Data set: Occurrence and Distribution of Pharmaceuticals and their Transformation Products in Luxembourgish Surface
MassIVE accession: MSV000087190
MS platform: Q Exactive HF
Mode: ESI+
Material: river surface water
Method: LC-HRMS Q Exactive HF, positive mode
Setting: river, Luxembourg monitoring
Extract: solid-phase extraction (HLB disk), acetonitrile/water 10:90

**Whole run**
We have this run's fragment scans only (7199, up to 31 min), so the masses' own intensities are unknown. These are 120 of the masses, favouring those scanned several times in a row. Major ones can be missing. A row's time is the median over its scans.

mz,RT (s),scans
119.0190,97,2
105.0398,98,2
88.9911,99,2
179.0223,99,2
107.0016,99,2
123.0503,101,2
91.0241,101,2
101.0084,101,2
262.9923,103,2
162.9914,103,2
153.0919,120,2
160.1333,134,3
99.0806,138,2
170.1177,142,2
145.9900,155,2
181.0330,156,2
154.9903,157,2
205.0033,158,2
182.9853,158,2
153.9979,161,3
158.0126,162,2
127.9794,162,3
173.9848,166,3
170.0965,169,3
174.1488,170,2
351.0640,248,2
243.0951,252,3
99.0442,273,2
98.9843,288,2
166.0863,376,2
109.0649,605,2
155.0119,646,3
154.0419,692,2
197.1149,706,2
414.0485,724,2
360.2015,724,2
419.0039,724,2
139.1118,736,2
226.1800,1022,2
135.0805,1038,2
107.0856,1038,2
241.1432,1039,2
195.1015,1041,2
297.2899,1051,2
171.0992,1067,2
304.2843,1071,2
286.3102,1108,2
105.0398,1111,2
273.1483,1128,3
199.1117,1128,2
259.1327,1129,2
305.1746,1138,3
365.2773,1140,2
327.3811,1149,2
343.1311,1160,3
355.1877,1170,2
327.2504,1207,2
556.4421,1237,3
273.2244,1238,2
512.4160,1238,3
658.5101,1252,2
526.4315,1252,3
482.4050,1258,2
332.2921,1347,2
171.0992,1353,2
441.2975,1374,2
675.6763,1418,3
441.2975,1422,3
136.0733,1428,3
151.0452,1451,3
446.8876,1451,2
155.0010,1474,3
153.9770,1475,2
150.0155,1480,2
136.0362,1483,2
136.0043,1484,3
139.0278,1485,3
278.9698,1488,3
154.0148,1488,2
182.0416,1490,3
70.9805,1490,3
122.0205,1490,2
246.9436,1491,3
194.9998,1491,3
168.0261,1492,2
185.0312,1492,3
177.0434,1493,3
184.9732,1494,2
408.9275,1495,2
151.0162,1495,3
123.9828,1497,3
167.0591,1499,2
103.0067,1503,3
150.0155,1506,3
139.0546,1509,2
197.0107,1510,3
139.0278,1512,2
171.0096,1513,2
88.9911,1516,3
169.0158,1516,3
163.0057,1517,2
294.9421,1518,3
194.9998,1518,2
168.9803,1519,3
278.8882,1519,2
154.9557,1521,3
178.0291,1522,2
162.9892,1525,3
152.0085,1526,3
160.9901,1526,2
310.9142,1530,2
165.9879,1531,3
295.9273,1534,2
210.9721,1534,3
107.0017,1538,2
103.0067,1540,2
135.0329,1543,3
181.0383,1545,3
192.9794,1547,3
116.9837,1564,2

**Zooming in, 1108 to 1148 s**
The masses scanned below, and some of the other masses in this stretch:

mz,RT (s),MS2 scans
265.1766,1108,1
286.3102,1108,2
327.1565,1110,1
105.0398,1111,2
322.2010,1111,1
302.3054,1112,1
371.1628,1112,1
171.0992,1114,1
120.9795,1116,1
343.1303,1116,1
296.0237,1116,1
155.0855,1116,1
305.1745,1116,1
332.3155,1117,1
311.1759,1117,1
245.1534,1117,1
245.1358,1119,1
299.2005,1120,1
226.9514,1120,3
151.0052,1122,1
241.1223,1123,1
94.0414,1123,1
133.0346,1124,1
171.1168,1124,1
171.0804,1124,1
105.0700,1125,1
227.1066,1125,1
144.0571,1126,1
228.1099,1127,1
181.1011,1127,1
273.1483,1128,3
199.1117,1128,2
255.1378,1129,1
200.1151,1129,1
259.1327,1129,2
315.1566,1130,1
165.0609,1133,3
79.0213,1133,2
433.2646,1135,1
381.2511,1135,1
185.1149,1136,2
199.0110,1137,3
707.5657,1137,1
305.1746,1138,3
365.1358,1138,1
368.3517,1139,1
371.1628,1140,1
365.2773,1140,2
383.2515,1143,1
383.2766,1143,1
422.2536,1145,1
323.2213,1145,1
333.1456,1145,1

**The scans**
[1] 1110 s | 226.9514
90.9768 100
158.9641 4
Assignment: Likely salt cluster ion.

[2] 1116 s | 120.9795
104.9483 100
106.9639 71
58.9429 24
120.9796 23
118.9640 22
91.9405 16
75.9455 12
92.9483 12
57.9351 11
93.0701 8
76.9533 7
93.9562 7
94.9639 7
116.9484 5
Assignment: Likely inorganic or metal-containing ion.

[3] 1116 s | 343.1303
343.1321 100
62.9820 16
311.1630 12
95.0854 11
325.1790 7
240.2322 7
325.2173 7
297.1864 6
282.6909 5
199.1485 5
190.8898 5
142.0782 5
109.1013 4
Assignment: Ion formula probably C21H20NaO3+. Another ion of the same compound would help confirm this.

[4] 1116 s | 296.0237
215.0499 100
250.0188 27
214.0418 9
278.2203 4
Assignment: Likely Diclofenac, O=C(O)Cc1ccccc1Nc1c(Cl)cccc1Cl (C14H11Cl2NO2, [M+H]+). Class: Benzene and substituted derivatives.
Possible structures for C14H11Cl2NO2 [M+H]+ (probability):
  Diclofenac, O=C(O)Cc1ccccc1Nc1c(Cl)cccc1Cl: 0.80
  2-[3-amino-2-(2,6-dichlorophenyl)phenyl]acetic acid, Nc1cccc(CC(=O)O)c1-c1c(Cl)cccc1Cl: 0.05
  something else: 0.15
Peak assignments:
  m/z 214.0418 C13H9ClN+ (loss of CH3ClO2)
  m/z 215.0499 C13H10ClN+•
  m/z 250.0188 C13H10Cl2N+ (loss of CH2O2)

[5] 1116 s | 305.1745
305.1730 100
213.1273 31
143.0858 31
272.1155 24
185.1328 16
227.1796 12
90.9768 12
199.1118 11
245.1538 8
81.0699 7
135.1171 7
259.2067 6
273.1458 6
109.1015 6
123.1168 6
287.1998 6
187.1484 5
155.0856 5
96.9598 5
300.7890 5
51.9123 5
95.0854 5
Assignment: Ion formula probably C18H25O4+.
Peak assignments:
  m/z 81.0699 C6H9+
  m/z 95.0854 C7H11+
  m/z 109.1015 C8H13+ (loss of C10H12O4)
  m/z 123.1168 C9H15+ (loss of C9H10O4)
  m/z 135.1171 C10H15+ (loss of C8H10O4)
  m/z 143.0858 C11H11+ (loss of C7H14O4)
  m/z 155.0856 C12H11+ (loss of C6H14O4)
  m/z 185.1328 C14H17+ (loss of C4H8O4)
  m/z 187.1484 C14H19+ (loss of C4H6O4)
  m/z 199.1118 C14H15O+ (loss of C4H10O3)
  m/z 213.1273 C15H17O+ (loss of C3H8O3)
  m/z 227.1796 C17H23+ (loss of CH2O4)
  m/z 245.1538 C16H21O2+ (loss of C2H4O2)
  m/z 305.1730 C18H25O4+ precursor

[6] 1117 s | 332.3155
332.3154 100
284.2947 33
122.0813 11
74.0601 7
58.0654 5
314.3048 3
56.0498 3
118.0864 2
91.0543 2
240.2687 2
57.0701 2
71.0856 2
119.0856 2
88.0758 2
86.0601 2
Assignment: Composition C19H42NO3+; not identified further. Class: Organonitrogen compounds.
Possible structures for C19H42NO3 [M]+ (probability):
  CCCCCCCCCCCCCCC[N+](O)(CCO)CCO (in silico): 0.14
  something else: 0.86
Peak assignments:
  m/z 56.0498 C3H6N+
  m/z 57.0701 C4H9+
  m/z 58.0654 C3H8N+
  m/z 71.0856 C5H11+
  m/z 74.0601 C3H8NO+
  m/z 86.0601 C4H8NO+
  m/z 88.0758 C4H10NO+
  m/z 91.0543 C7H7+
  m/z 118.0864 C5H12NO2+
  m/z 119.0856 C9H11+
  m/z 122.0813 C4H12NO3+
  m/z 240.2687 C16H34N+ (loss of C3H8O3)
  m/z 284.2947 C18H38NO+ (loss of CH4O2)
  m/z 314.3048 C19H40NO2+ (loss of H2O)
  m/z 332.3154 C19H42NO3+ precursor

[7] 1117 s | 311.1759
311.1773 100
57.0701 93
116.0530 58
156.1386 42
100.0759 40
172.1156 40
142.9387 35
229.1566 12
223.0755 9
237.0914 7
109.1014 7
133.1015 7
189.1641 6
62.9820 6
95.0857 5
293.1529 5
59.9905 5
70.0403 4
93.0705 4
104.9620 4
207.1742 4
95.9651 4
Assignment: By mass alone: 133.1015 C10H13+, 109.1014 C8H13+, 95.0857 C7H11+, 57.0701 C4H9+. No formula scored well. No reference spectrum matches.

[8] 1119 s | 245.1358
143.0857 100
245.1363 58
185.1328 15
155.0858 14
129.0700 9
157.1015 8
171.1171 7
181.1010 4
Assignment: Formula candidates: C16H21S+ 0.87. Assuming C16H21S+: peaks explained: 185.1328 C14H17+, 181.1010 C14H13+, 171.1171 C13H15+, 157.1015 C12H13+, 155.0858 C12H11+, 143.0857 C11H11+, 129.0700 C10H9+. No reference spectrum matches.

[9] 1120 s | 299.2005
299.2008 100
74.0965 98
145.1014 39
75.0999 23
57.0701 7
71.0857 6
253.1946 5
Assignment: Ion formula probably C20H27O2+.

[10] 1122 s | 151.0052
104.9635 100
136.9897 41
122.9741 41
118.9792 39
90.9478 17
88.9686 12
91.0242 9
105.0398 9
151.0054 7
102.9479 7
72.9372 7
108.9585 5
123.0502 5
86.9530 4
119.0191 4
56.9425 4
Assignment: Probably not a sample metabolite as such: iron adduct ion, FeC3H11O3+.

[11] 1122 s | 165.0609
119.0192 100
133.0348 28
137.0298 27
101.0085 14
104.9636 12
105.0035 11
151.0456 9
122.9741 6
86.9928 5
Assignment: Probably not a sample metabolite as such: magnesium adduct ion, MgC4H13O5+.

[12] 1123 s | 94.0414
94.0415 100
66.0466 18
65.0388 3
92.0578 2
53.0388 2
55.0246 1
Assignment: Precursor loses CO to 66.0466. By mass alone: 65.0388 C5H5+, 53.0388 C4H5+. No formula scored well. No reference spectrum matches.

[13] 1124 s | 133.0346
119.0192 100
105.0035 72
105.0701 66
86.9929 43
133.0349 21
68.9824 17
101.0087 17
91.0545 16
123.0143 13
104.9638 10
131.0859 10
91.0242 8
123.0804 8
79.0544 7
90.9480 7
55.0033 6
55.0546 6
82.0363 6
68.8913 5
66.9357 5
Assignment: Probably not a sample metabolite as such: magnesium adduct ion, MgC3H9O4+.

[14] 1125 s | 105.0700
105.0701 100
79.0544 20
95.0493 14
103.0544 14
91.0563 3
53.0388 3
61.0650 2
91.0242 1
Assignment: Composition C8H9+; not identified further.

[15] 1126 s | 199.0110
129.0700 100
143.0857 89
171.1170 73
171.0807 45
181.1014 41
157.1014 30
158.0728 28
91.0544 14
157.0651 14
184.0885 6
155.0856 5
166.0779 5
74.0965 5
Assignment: Probably not a sample metabolite as such: nickel adduct ion, NiC4H13O5+. A better scan would help confirm this.

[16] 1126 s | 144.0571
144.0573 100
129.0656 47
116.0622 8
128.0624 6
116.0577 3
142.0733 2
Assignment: Precursor loses CO to 116.0622. No formula scored well. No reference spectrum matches.

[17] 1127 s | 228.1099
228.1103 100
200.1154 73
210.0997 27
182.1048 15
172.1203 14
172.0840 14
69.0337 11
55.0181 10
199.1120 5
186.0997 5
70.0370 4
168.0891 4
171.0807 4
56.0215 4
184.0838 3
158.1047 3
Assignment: Composition C15H15O2+; not identified further. The selected precursor is its M+1 isotope peak.

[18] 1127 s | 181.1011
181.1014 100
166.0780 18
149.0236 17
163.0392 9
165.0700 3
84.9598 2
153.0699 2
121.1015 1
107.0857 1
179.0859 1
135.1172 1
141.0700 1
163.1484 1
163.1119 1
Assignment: Composition C14H13+; not identified further. Another ion of the same compound would help confirm this.

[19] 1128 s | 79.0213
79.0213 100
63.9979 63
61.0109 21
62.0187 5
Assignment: [M+H]+ of C2H6OS: Dimethyl sulfoxide, C[S+](C)[O-].
Possible structures for C2H6OS [M+H]+ (probability):
  Dimethyl sulfoxide, C[S+](C)[O-]: 0.90
  something else: 0.10
Peak assignments:
  m/z 61.0109 C2H5S+ (loss of H2O)
  m/z 79.0213 C2H7OS+ precursor

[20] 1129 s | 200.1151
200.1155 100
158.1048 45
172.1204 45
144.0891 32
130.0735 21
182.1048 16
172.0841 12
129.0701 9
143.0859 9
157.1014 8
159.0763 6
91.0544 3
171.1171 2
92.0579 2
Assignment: Composition C14H15O+; not identified further. The selected precursor is its M+1 isotope peak.

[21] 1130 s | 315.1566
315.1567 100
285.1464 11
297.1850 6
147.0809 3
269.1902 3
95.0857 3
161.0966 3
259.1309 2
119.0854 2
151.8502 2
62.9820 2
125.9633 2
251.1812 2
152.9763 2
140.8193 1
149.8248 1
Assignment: Ion formula probably C17H24NaO4+.
Peak assignments:
  m/z 95.0857 C7H11+
  m/z 119.0854 C9H11+ (loss of C8H13NaO4)
  m/z 147.0809 C10H11O+ (loss of C7H13NaO3)
  m/z 161.0966 C11H13O+ (loss of C6H11NaO3)
  m/z 259.1309 C14H20NaO3+ (loss of C3H4O)
  m/z 285.1464 C16H22NaO3+ (loss of CH2O)
  m/z 315.1567 C17H24NaO4+ precursor

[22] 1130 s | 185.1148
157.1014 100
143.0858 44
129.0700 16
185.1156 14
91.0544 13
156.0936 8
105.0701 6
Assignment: No formula scored well. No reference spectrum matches.

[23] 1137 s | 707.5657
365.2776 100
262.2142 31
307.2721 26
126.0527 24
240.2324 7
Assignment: Composition C38H76N4NaO6+; not identified further. Class: Carboxylic acids and derivatives.
Peak assignments:
  m/z 126.0527 C4H9NNaO2+
  m/z 240.2324 C15H30NO+

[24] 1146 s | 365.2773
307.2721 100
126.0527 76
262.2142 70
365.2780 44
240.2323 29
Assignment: [M+Na]+ of C19H38N2O3: Lauramidopropyl betaine, CCCCCCCCCCCC(=O)NCCC[N+](C)(C)CC(=O)[O-], or an isomer much like it. Class: Carboxylic acids and derivatives.
Peak assignments:
  m/z 126.0527 C4H9NNaO2+
  m/z 240.2323 C15H30NO+ (loss of C4H8NNaO2)
  m/z 262.2142 C15H29NNaO+ (loss of C4H9NO2)
  m/z 307.2721 C17H36N2NaO+ (loss of C2H2O2)
  m/z 365.2780 C19H38N2NaO3+ precursor

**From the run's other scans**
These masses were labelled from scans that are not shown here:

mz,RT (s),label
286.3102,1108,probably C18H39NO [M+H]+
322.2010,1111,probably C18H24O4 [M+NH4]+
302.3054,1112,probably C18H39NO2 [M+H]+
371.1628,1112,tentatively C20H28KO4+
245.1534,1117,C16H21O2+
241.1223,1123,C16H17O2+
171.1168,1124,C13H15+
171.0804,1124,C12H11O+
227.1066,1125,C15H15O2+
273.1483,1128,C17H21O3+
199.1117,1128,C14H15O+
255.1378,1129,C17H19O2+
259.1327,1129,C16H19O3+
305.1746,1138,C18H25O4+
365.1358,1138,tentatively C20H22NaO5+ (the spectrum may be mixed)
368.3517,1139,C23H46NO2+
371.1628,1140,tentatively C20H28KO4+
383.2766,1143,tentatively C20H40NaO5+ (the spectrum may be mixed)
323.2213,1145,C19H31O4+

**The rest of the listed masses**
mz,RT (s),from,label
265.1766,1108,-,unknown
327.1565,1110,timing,probably [M+Na]+ of the molecule that gives 322.2010 (C18H24O4)
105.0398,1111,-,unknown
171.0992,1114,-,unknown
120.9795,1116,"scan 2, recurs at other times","probably an inorganic or metal-containing ion (perhaps background, or a peak's tail)"
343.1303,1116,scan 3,tentatively C21H20NaO3+
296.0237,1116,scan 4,"likely Diclofenac, C14H11Cl2NO2 [M+H]+"
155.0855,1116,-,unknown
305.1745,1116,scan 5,tentatively C18H25O4+
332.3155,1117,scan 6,C19H42NO3+
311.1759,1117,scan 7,unknown
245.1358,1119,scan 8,unknown
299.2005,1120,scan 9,tentatively C20H27O2+
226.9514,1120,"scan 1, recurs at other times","probably a salt cluster ion (perhaps background, or a peak's tail)"
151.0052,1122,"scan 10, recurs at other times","probably an iron adduct ion (perhaps background, or a peak's tail)"
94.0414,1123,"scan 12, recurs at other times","unknown (perhaps background, or a peak's tail)"
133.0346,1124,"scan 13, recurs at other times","probably a magnesium adduct ion (perhaps background, or a peak's tail)"
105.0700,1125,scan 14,probably C8H9+
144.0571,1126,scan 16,unknown
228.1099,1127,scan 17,perhaps an isotope peak of C15H15O2+
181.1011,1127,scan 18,probably C14H13+
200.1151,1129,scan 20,perhaps an isotope peak of C14H15O+
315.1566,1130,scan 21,tentatively C17H24NaO4+
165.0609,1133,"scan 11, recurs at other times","probably a magnesium adduct ion (perhaps background, or a peak's tail)"
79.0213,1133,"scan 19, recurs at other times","Dimethyl sulfoxide, C2H6OS [M+H]+, usually a lab contaminant (perhaps background, or a peak's tail)"
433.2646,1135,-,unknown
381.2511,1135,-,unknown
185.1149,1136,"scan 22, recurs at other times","unknown (perhaps background, or a peak's tail)"
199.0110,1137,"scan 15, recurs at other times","probably a nickel adduct ion (perhaps background, or a peak's tail)"
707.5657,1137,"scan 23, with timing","probably [2M+Na]+ of the molecule that gives 365.2773 (Lauramidopropyl betaine or an isomer), usually a lab contaminant"
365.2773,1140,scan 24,"Lauramidopropyl betaine or an isomer, C19H38N2O3 [M+Na]+, usually a lab contaminant"
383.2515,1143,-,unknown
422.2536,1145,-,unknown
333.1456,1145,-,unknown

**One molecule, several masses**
- At 1111 s, 2 masses probably come from one molecule, C18H24O4: 322.2010 [M+NH4]+ and 327.1565 [M+Na]+.
- At 1140 s, 2 masses probably come from one molecule, Lauramidopropyl betaine or an isomer (C19H38N2O3), usually a lab contaminant: 365.2773 [M+Na]+ and 707.5657 [2M+Na]+.